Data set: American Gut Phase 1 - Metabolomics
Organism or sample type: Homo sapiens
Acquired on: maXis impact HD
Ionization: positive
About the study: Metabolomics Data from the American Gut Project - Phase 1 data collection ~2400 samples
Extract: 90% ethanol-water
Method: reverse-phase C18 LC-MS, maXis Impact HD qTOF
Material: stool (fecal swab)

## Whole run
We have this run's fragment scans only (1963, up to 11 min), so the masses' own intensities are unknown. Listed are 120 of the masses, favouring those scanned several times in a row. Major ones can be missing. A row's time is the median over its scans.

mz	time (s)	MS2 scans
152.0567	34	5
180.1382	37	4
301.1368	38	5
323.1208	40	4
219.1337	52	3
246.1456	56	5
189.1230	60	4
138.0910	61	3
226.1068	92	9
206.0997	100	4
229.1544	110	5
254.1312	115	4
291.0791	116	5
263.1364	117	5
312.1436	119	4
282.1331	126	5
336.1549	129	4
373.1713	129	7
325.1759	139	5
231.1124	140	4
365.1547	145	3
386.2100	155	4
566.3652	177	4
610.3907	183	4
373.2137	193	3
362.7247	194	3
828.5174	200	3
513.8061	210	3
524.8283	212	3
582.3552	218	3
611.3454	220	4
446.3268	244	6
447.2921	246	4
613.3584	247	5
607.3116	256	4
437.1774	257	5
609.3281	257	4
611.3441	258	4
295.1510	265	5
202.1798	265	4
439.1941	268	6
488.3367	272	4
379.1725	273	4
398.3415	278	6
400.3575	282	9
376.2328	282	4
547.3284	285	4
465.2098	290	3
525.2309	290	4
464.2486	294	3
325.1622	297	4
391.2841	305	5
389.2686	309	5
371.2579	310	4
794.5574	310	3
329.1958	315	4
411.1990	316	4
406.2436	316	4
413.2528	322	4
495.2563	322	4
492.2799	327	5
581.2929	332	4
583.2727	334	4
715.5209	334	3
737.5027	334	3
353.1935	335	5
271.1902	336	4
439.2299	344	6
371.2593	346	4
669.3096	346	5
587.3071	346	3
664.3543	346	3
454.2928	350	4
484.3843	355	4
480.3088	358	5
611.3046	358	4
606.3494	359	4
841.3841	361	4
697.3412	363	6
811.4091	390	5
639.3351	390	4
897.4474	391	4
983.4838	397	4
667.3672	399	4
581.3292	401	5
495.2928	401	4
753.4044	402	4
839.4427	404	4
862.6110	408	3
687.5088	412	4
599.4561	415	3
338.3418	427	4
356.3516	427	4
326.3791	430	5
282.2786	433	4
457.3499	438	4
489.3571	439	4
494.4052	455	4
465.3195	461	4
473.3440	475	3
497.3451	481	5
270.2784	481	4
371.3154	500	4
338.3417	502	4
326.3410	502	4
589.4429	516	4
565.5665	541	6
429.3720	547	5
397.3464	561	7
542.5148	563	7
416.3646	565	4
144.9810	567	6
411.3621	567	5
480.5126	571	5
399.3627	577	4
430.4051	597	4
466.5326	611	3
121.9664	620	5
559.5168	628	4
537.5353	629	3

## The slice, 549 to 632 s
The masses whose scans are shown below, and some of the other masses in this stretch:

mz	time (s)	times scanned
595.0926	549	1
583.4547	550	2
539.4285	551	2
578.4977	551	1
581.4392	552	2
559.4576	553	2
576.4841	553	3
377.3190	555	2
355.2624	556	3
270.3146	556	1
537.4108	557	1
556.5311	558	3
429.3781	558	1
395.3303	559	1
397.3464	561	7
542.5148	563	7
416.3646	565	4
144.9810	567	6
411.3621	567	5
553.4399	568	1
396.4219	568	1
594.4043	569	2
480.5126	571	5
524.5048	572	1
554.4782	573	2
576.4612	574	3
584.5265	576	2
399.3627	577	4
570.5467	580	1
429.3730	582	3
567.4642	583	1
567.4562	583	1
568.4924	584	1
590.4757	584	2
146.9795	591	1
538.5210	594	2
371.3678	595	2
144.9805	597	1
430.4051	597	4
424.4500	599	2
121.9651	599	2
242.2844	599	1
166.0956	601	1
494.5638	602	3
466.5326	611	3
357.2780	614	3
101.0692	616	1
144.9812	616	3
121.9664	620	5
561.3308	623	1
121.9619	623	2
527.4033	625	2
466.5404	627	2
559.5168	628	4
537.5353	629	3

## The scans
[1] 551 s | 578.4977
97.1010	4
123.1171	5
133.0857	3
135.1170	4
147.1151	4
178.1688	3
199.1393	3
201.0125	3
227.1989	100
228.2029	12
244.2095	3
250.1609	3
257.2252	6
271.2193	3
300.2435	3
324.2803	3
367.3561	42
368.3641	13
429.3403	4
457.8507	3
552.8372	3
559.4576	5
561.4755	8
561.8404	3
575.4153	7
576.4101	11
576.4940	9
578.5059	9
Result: Best ion formula, uncertain: C32H68NO7+.
Peaks:
97.1010 = C7H13+
123.1171 = C9H15+
227.1989 = C14H27O2+
257.2252 = C19H29+

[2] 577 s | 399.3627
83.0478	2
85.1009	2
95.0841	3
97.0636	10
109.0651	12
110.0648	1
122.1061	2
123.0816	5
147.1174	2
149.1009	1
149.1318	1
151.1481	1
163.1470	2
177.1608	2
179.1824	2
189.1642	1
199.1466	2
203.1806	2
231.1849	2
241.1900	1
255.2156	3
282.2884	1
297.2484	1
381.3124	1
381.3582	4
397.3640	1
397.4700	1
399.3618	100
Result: Likely formula C28H46O ([M+H]+, ion C28H47O+).

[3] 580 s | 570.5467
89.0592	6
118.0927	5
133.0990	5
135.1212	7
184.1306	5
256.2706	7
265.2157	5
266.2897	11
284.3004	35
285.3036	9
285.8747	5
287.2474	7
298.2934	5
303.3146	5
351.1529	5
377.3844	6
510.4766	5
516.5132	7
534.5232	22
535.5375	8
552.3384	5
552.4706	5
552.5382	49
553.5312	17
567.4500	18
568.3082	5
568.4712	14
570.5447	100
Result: Ion formula C35H72NO4+; adduct and structure open.

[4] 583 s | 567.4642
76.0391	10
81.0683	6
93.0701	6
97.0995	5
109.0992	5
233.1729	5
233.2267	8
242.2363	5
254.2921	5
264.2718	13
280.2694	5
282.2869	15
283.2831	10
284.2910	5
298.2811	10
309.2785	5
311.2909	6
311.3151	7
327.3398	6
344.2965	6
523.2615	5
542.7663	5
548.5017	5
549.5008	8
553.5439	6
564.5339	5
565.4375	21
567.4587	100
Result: By mass alone: 93.0701 C7H9+, 76.0391 C2H6NO2+.

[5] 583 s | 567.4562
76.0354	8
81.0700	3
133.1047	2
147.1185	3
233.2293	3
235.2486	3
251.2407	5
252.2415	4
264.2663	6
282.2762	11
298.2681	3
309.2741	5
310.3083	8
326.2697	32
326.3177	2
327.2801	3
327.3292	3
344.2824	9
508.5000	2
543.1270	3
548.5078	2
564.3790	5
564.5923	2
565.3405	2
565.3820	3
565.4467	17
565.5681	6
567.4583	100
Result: By mass alone: 81.0700 C6H9+.

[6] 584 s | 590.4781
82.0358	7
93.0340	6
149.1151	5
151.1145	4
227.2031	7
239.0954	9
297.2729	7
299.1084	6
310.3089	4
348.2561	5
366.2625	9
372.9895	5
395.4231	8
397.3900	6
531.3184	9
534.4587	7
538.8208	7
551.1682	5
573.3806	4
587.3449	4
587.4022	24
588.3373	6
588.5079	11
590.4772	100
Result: Best ion formula, uncertain: C34H65NNaO5+. This ion alone may not settle the call.

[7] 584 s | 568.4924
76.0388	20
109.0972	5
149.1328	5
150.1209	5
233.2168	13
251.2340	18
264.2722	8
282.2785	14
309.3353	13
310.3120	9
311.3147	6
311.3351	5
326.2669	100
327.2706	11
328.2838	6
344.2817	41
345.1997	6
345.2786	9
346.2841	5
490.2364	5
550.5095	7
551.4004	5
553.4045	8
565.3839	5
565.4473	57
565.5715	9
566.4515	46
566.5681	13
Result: Best ion formula, uncertain: C34H66NO5+. A better scan would help confirm this.

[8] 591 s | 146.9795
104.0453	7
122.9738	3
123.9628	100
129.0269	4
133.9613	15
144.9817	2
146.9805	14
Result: Likely inorganic or metal-containing ion.

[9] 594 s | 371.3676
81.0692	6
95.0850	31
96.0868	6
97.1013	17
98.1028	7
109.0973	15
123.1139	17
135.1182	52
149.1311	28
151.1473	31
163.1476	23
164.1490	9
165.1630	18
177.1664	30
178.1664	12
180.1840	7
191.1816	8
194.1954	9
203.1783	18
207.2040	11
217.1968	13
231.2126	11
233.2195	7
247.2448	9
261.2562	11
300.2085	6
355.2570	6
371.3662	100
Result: Ion formula C27H47+; adduct and structure open.

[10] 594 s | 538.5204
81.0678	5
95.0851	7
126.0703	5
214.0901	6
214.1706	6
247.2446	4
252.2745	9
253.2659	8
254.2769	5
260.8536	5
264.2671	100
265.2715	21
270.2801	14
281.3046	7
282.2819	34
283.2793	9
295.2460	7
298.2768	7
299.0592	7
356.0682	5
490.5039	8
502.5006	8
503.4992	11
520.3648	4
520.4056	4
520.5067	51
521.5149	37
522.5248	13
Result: Tentatively the lipid Cer 34:1;O2 (C34H67NO3, [M+H]+). A better scan would help confirm this.
Peaks:
95.0851 = C7H11+
264.2671 = C18H34N+
520.5067 = C34H66NO2+ (loss of H2O)

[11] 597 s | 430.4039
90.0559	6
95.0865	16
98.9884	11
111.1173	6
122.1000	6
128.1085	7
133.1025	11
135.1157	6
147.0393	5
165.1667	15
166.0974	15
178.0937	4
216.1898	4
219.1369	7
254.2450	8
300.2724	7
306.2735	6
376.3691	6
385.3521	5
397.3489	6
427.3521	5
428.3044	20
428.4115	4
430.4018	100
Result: Best ion formula, uncertain: C29H52NO+. A better scan would help confirm this.

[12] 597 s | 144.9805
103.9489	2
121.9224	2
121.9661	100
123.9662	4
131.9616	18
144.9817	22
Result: Likely inorganic or metal-containing ion.

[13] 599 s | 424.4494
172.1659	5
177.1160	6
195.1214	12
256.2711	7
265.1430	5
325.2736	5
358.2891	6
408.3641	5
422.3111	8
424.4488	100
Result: Best ion formula, uncertain: C28H58NO+. A better scan would help confirm this.

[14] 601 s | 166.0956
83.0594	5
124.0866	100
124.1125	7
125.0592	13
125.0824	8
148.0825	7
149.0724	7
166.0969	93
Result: Likely formula C8H11N3O ([M+H]+, ion C8H12N3O+).
Peaks:
83.0594 = C4H7N2+ (loss of C4H5NO)
124.0866 = C6H10N3+ (loss of C2H2O)
166.0969 = precursor
Chance of each structure for C8H11N3O [M+H]+:
0.08 CC(=O)Nc1ccc(C)c(N)n1 (in silico)
0.04 CC(=O)Nc1cc(C)cc(N)n1 (in silico)
0.03 CC(=O)Nc1nc(N)ccc1C (in silico)
0.85 other

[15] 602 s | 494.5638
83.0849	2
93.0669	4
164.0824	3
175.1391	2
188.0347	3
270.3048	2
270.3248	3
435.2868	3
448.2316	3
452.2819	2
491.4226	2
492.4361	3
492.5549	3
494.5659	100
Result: Best ion formula, uncertain: C34H72N+. A better scan would help confirm this.

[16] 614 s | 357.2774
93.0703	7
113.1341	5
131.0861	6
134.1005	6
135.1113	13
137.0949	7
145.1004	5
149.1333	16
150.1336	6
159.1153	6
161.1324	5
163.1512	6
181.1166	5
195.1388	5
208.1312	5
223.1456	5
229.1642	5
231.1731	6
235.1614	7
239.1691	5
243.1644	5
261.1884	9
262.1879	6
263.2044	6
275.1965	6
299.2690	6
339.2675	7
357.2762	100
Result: Ion formula C24H37O2+; adduct and structure open. A better scan would help confirm this.

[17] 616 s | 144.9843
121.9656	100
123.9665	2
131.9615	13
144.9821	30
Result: Likely inorganic or metal-containing ion.

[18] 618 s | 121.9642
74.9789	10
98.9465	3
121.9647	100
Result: Likely inorganic or metal-containing ion. A better scan would help confirm this.

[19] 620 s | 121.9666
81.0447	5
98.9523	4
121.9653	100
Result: Likely inorganic or metal-containing ion. A better scan would help confirm this.

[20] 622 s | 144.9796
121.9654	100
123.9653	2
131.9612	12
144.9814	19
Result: Likely inorganic or metal-containing ion. A better scan would help confirm this.

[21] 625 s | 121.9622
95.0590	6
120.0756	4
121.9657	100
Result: Likely inorganic or metal-containing ion. A better scan would help confirm this.

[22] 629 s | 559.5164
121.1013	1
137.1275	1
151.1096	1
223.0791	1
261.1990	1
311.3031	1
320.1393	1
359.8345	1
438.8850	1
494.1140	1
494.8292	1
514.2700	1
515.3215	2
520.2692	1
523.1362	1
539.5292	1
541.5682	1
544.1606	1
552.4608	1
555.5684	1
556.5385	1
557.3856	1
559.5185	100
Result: Ion formula C34H68N2NaO2+; adduct and structure open. This ion alone may not settle the call.

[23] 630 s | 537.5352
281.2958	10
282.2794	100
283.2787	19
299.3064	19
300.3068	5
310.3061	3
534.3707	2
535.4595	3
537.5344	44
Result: Likely formula C34H68N2O2 ([M+H]+, ion C34H69N2O2+). A better scan would help confirm this.
Peaks:
281.2958 = C18H37N2+
282.2794 = C18H36NO+
299.3064 = C18H39N2O+
537.5344 = precursor
Chance of each structure for C34H68N2O2 [M+H]+:
0.24 N-[2-(hexadecanoylamino)ethyl]hexadecanamide, CCCCCCCCCCCCCCCC(=O)NCCNC(=O)CCCCCCCCCCCCCCC
0.04 2-hexyl-N-[2-(2-hexyldecanoylamino)ethyl]decanamide, CCCCCCCCC(CCCCCC)C(=O)NCCNC(=O)C(CCCCCC)CCCCCCCC
0.72 other

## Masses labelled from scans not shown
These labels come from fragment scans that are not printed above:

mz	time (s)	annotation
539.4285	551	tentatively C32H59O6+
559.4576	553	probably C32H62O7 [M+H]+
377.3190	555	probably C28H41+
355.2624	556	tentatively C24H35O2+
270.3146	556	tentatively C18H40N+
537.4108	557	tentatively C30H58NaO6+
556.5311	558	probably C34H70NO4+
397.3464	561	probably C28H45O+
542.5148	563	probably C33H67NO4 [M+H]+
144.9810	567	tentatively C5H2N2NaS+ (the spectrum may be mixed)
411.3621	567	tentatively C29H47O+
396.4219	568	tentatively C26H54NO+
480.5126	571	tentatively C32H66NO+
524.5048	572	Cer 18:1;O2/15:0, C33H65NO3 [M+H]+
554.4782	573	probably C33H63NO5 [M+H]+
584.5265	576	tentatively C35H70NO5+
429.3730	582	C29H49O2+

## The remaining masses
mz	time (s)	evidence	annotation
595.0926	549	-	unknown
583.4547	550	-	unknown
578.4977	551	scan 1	tentatively C32H68NO7+
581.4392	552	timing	probably [M+Na]+ of the molecule that gives 559.4576 (C32H62O7)
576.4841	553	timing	probably [M+NH4]+ of the molecule that gives 559.4576 (C32H62O7)
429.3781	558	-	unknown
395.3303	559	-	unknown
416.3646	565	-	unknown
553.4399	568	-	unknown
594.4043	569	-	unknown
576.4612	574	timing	probably [M+Na]+ of the molecule that gives 554.4782 (C33H63NO5)
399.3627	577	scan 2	probably C28H46O [M+H]+
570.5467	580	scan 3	probably C35H72NO4+
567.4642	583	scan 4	unknown
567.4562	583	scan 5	unknown
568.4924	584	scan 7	tentatively C34H66NO5+
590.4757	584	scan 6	tentatively C34H65NNaO5+
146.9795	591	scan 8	probably an inorganic or metal-containing ion
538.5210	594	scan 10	tentatively Cer 34:1;O2, C34H67NO3 [M+H]+
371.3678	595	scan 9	probably C27H47+
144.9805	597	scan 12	probably an inorganic or metal-containing ion
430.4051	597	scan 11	tentatively C29H52NO+
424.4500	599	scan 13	tentatively C28H58NO+
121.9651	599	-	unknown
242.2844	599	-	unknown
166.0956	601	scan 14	probably C8H11N3O [M+H]+
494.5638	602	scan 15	tentatively C34H72N+
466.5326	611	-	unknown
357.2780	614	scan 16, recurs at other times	probably C24H37O2+ (perhaps background, or a peak's tail)
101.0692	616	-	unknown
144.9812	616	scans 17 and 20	probably an inorganic or metal-containing ion
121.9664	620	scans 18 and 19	probably an inorganic or metal-containing ion
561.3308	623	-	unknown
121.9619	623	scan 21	probably an inorganic or metal-containing ion
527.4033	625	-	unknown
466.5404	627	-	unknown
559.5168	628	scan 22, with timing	probably [M+Na]+ of the molecule that gives 537.5353 (C34H68N2O2)
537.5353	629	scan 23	probably C34H68N2O2 [M+H]+

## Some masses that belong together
- At 553 s, 3 masses probably come from one molecule, C32H62O7: 559.4576 [M+H]+, 581.4392 [M+Na]+ and 576.4841 [M+NH4]+.
- At 573 s, 2 masses probably come from one molecule, C33H63NO5: 554.4782 [M+H]+ and 576.4612 [M+Na]+.
- At 629 s, 2 masses probably come from one molecule, C34H68N2O2: 537.5353 [M+H]+ and 559.5168 [M+Na]+.